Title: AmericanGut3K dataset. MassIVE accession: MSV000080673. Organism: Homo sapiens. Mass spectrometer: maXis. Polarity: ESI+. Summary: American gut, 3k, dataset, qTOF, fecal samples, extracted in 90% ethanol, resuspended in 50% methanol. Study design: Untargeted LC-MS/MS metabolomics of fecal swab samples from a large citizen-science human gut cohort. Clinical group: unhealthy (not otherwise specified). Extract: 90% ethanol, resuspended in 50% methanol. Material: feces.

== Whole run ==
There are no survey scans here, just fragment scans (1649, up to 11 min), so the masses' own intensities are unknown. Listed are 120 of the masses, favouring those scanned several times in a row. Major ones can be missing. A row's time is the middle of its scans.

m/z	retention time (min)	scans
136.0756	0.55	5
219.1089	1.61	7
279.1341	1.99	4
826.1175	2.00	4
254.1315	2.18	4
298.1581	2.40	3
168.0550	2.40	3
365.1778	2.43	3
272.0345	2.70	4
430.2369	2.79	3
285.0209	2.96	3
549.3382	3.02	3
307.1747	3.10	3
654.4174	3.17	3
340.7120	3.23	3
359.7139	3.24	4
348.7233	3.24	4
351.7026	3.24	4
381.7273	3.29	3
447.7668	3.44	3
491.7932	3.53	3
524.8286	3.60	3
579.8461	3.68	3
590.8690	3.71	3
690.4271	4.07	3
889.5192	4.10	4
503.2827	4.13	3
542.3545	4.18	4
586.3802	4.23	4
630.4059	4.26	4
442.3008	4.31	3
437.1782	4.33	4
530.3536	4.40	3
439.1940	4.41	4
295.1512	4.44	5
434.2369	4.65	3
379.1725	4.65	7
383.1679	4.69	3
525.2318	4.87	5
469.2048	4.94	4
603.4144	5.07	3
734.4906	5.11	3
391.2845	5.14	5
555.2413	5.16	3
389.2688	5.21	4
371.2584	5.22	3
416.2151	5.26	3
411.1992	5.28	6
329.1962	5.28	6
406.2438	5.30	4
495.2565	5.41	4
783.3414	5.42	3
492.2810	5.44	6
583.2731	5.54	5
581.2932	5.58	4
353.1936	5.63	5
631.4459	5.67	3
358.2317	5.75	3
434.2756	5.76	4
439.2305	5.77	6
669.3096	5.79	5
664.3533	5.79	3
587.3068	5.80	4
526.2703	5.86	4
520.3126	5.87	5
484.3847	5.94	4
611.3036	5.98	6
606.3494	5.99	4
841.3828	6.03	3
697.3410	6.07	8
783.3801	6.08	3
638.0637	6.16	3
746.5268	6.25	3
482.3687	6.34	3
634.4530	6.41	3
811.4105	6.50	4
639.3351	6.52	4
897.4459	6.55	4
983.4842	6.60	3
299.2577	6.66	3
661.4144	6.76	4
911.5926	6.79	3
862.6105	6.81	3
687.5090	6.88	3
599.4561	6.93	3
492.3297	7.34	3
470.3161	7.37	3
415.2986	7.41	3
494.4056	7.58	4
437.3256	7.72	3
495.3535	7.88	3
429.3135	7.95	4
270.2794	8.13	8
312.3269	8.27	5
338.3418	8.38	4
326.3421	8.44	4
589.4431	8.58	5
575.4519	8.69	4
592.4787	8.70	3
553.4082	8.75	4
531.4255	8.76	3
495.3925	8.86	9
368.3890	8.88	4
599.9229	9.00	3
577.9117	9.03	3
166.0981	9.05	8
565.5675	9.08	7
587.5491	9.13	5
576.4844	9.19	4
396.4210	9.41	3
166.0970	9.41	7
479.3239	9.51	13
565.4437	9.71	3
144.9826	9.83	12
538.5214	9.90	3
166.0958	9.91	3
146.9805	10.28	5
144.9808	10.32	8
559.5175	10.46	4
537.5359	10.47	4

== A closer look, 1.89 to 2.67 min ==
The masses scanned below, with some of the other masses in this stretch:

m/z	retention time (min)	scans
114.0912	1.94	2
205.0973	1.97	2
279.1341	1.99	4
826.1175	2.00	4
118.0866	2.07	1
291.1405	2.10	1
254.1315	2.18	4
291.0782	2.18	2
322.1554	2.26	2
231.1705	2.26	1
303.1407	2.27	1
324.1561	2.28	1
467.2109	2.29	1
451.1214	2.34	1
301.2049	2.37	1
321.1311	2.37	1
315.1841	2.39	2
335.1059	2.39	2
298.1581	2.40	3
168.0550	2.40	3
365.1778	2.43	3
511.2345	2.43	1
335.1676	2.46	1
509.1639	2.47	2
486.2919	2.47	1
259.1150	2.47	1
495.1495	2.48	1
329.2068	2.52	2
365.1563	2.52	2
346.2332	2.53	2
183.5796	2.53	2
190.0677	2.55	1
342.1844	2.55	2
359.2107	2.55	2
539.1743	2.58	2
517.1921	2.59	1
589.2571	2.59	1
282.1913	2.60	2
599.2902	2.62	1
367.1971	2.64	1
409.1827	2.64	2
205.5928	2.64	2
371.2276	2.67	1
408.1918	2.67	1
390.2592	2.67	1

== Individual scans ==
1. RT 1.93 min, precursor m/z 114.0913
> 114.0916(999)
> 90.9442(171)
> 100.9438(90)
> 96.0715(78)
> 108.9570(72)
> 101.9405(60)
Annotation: Ion formula C6H12NO+; adduct and structure open.

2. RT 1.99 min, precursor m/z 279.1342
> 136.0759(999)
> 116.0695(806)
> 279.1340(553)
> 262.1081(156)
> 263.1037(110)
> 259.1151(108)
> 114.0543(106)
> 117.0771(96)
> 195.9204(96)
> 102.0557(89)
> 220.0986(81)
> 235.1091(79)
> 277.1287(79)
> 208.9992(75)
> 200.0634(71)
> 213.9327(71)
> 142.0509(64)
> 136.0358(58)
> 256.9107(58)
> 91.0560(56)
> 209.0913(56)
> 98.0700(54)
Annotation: Tentatively tyrosyl-proline, NC(Cc1ccc(O)cc1)C(=O)N1CCCC1C(=O)O or a related isomer (C14H18N2O4, [M+H]+). Confidence 0.52.
Fragment ions:
  279.1340 C14H19N2O4+ precursor
  263.1037 C13H15N2O4+ (loss of CH4)
  262.1081 C14H16NO4+ (loss of NH3)
  209.0913 C10H13N2O3+ (loss of C4H6O)
  136.0759 C8H10NO+
  116.0695 C5H10NO2+
  114.0543 C5H8NO2+
  102.0557 C4H8NO2+

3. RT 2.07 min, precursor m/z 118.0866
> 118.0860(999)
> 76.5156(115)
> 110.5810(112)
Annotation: Best ion formula, uncertain: C5H12NO2+. This scan alone may not settle the call.

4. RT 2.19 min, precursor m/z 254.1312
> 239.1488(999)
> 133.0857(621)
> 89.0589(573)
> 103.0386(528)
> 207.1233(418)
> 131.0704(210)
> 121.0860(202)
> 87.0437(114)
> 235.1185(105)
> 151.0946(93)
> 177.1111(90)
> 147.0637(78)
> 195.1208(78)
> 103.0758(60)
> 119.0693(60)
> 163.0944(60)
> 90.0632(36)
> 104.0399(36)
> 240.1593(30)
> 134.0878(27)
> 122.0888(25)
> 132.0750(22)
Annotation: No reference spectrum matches. No confident formula.

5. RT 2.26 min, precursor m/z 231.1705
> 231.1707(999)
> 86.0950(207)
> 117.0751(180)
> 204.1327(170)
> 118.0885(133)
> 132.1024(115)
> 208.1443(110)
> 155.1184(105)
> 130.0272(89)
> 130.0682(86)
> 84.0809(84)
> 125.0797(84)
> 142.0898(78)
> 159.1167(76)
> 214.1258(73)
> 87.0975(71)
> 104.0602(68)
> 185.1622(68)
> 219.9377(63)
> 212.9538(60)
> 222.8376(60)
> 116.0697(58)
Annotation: Likely formula C11H22N2O3 ([M+H]+, ion C11H23N2O3+).

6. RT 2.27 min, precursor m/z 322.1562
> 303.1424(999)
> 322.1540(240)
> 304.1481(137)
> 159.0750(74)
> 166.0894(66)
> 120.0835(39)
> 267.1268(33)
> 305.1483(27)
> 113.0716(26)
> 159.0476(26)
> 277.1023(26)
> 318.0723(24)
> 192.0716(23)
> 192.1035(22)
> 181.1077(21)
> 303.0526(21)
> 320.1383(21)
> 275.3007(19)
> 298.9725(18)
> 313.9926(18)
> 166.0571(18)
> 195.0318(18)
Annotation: Best ion formula, uncertain: C19H20N3O2+. This scan alone may not settle the call.

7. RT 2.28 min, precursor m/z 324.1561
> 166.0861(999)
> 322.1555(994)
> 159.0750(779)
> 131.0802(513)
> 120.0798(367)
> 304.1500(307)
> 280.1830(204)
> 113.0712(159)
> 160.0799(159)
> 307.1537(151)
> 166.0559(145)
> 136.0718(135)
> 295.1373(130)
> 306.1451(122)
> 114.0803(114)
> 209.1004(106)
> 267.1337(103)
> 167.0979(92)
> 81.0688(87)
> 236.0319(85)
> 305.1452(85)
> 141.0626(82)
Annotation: Likely formula C15H21N3O5 ([M+H]+, ion C15H22N3O5+).

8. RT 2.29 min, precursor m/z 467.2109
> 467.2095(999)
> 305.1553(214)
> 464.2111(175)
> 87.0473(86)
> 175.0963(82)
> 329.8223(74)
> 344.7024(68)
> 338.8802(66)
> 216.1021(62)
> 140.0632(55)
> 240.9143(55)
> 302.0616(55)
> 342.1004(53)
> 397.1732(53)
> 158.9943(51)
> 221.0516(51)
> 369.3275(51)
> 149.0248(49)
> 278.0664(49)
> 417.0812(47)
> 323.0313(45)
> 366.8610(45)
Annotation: Best ion formula, uncertain: C18H36NaO12+. This scan alone may not settle the call.

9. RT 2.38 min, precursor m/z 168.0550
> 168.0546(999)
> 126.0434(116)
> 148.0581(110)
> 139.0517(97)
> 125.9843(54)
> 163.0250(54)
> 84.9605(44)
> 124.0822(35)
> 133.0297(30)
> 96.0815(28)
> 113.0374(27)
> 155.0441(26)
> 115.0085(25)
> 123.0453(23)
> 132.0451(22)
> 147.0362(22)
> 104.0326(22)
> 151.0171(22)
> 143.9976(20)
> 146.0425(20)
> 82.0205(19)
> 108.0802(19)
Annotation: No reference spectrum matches. No confident formula. Mass differences fit C2H2O to 126.0434. By mass alone: 108.0802 C7H10N+.

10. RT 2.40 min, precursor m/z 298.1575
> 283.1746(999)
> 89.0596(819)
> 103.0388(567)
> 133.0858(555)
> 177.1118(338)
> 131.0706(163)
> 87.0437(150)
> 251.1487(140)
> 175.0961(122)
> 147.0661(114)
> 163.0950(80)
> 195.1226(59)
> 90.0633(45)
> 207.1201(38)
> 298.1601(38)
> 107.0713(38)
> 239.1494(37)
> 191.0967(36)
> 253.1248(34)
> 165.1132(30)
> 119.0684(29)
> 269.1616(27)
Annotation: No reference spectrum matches. No confident formula. By mass alone: 89.0596 C4H9O2+, 87.0437 C4H7O2+.

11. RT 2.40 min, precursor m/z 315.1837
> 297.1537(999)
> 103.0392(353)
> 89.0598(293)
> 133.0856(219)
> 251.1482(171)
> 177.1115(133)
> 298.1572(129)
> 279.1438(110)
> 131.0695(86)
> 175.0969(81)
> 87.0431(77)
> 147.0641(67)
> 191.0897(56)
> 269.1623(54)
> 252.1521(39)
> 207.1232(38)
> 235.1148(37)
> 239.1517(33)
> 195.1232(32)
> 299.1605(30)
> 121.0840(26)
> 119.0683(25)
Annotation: Reads as magnesium adduct ion (MgC15H31O3S+). Confidence 0.50.

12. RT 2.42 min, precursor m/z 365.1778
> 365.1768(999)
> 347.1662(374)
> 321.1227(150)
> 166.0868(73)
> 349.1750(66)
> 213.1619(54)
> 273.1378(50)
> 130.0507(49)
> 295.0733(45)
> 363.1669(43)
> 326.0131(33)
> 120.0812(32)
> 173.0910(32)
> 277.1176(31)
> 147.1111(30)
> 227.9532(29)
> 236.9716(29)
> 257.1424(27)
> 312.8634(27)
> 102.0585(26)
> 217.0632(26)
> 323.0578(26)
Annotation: Best ion formula, uncertain: C21H22FN4O+. This scan alone may not settle the call.

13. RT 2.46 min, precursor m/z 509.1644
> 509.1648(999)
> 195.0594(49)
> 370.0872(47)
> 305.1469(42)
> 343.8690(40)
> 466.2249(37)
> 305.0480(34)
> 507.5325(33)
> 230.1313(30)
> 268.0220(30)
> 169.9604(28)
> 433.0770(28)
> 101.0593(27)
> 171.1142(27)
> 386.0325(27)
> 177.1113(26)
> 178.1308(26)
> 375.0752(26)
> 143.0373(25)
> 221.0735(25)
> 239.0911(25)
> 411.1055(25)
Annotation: Best ion formula, uncertain: C22H30NaO12+. This scan alone may not settle the call.

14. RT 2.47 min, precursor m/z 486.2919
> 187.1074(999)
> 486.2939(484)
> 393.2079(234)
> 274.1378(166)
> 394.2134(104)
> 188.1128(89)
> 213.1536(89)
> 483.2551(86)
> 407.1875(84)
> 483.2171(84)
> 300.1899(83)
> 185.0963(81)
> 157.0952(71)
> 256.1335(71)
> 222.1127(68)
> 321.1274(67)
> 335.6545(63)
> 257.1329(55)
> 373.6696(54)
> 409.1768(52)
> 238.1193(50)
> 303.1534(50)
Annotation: Best ion formula, uncertain: C22H40N5O7+. Confidence 0.75.
Possible structures for C22H39N5O7 [M+H]+ (probability):
  CC(C)CC(NC(=O)C(N)C(C)C)C(=O)NC(CO)C(=O)N1CCCC1C(=O)NC(C)C(=O)O, p=10%
  not listed, p=90%
Fragment ions:
  486.2939 C22H40N5O7+ precursor
  303.1534 C13H23N2O6+
  300.1899 C14H26N3O4+
  274.1378 C11H20N3O5+
  256.1335 C16H18NO2+
  222.1127 C12H16NO3+
  187.1074 C8H15N2O3+
  185.0963 C13H13O+

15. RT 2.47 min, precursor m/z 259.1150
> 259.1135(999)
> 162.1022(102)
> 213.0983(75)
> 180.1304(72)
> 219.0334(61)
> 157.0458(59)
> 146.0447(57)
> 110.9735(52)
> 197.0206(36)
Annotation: Ion formula C10H20NaO6+; adduct and structure open. This ion alone may not settle the call.

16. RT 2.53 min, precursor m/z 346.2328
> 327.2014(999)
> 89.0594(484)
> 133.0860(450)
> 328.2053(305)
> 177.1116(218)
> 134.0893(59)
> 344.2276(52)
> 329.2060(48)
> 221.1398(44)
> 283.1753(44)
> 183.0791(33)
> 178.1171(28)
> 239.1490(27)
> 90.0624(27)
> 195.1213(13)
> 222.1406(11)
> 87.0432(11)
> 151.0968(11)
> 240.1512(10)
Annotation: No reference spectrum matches. No confident formula. By mass alone: 89.0594 C4H9O2+.

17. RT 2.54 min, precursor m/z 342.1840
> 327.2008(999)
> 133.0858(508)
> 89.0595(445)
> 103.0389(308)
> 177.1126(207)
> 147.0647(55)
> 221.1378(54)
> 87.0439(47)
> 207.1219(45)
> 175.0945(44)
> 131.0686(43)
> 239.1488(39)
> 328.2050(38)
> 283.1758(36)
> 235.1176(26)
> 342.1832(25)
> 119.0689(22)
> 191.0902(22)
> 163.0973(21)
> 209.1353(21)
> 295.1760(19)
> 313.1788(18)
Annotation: Reads as magnesium adduct ion (MgC18H28N3S+). Confidence 0.64.

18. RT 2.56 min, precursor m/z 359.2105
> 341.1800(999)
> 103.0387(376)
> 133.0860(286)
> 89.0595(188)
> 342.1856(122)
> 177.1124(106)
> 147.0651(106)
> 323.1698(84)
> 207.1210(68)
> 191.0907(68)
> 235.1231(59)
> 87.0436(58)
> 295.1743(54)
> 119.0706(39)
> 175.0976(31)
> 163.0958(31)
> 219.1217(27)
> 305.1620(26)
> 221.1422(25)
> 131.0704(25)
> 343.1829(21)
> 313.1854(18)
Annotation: Reads as magnesium adduct ion (MgC17H35O4S+). Confidence 0.81.

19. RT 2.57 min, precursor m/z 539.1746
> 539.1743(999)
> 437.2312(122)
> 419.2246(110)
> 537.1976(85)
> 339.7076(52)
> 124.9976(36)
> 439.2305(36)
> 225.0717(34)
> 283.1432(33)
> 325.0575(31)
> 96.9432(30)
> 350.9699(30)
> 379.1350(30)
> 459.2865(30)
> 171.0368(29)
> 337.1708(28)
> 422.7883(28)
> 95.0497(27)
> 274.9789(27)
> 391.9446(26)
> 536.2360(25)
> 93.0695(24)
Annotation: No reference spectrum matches. No confident formula. By mass alone: 95.0497 C6H7O+, 93.0695 C7H9+.

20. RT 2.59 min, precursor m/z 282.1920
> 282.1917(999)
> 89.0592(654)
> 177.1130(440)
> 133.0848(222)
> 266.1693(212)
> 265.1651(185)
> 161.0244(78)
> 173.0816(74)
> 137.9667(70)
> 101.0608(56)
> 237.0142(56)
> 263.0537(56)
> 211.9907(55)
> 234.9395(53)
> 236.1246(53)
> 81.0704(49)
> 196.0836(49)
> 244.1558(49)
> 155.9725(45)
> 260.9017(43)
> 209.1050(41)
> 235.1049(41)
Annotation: Best ion formula, uncertain: C12H28NO6+. This scan alone may not settle the call. Confidence 0.83.
Fragment ions:
  282.1917 C12H28NO6+ precursor
  265.1651 C12H25O6+ (loss of NH3)
  89.0592 C4H9O2+
  81.0704 C6H9+

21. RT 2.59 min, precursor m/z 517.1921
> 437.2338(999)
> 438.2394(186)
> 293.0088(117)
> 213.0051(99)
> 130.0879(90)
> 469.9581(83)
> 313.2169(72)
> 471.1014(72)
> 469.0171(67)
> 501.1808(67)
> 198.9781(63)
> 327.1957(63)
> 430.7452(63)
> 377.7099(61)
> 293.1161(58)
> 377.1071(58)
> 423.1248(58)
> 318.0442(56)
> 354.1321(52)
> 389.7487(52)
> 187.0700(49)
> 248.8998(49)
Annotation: Best ion formula, uncertain: C18H38NaO13S+. This ion alone may not settle the call. Confidence 0.65.
Fragment ions:
  437.2338 C18H38NaO10+ (loss of SO3)
  327.1957 C16H32NaO3S+
  213.0051 C5H9O7S+

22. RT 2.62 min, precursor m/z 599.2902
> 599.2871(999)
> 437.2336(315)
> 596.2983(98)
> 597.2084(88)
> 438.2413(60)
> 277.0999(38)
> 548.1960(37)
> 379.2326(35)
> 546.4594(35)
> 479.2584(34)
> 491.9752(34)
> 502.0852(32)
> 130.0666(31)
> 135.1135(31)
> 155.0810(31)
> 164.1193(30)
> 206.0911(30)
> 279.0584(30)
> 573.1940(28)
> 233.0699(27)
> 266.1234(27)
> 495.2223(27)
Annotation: Best ion formula, uncertain: C24H48NaO15+. This ion alone may not settle the call.

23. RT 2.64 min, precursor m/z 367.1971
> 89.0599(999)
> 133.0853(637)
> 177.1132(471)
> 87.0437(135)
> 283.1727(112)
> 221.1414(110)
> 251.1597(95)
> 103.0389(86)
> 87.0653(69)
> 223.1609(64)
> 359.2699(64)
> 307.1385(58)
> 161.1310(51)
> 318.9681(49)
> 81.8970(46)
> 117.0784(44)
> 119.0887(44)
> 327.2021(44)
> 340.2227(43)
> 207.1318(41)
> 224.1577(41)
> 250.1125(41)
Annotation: Likely formula C16H30O9 ([M+H]+, ion C16H31O9+). This scan alone may not settle the call. Confidence 0.77.
Fragment ions:
  307.1385 C13H23O8+ (loss of C3H8O)
  283.1727 C12H27O7+ (loss of C4H4O2)
  103.0389 C4H7O3+
  89.0599 C4H9O2+
  87.0437 C4H7O2+

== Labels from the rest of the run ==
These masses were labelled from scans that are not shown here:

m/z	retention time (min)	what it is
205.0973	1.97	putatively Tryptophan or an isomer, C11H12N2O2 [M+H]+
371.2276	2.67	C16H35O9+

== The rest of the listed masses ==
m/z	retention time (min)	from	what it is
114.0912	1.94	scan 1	probably C6H12NO+
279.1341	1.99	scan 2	tentatively tyrosyl-proline or an isomer, C14H18N2O4 [M+H]+
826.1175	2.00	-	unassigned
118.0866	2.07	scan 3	tentatively C5H12NO2+
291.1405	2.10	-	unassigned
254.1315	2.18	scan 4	unassigned
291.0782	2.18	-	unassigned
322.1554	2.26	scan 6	tentatively C19H20N3O2+
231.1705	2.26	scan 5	probably C11H22N2O3 [M+H]+
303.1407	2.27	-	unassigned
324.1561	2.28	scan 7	probably C15H21N3O5 [M+H]+
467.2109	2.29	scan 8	tentatively C18H36NaO12+
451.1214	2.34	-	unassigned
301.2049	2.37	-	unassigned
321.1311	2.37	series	probably a PEG-type polymer or detergent, one of a series with steps of C2H4O
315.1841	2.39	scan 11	probably a magnesium adduct ion
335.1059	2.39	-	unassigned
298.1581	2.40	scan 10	unassigned
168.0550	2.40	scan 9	unassigned
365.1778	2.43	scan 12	tentatively C21H22FN4O+
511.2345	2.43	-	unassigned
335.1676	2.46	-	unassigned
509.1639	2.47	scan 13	tentatively C22H30NaO12+
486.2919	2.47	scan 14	tentatively C22H40N5O7+
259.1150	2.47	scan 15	probably C10H20NaO6+
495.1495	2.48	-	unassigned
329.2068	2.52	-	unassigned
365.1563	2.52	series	probably a PEG-type polymer or detergent, one of a series with steps of C2H4O
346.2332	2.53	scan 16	unassigned
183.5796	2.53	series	probably a PEG-type polymer or detergent, one of a series with steps of C2H4O
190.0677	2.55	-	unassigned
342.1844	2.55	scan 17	probably a magnesium adduct ion
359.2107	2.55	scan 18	probably a magnesium adduct ion
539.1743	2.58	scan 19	unassigned
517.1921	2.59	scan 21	tentatively C18H38NaO13S+
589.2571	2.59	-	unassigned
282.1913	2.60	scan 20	tentatively C12H28NO6+
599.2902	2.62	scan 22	tentatively C24H48NaO15+
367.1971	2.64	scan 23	probably C16H30O9 [M+H]+
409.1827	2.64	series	probably a PEG-type polymer or detergent, one of a series with steps of C2H4O
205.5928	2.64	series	probably a PEG-type polymer or detergent, one of a series with steps of C2H4O
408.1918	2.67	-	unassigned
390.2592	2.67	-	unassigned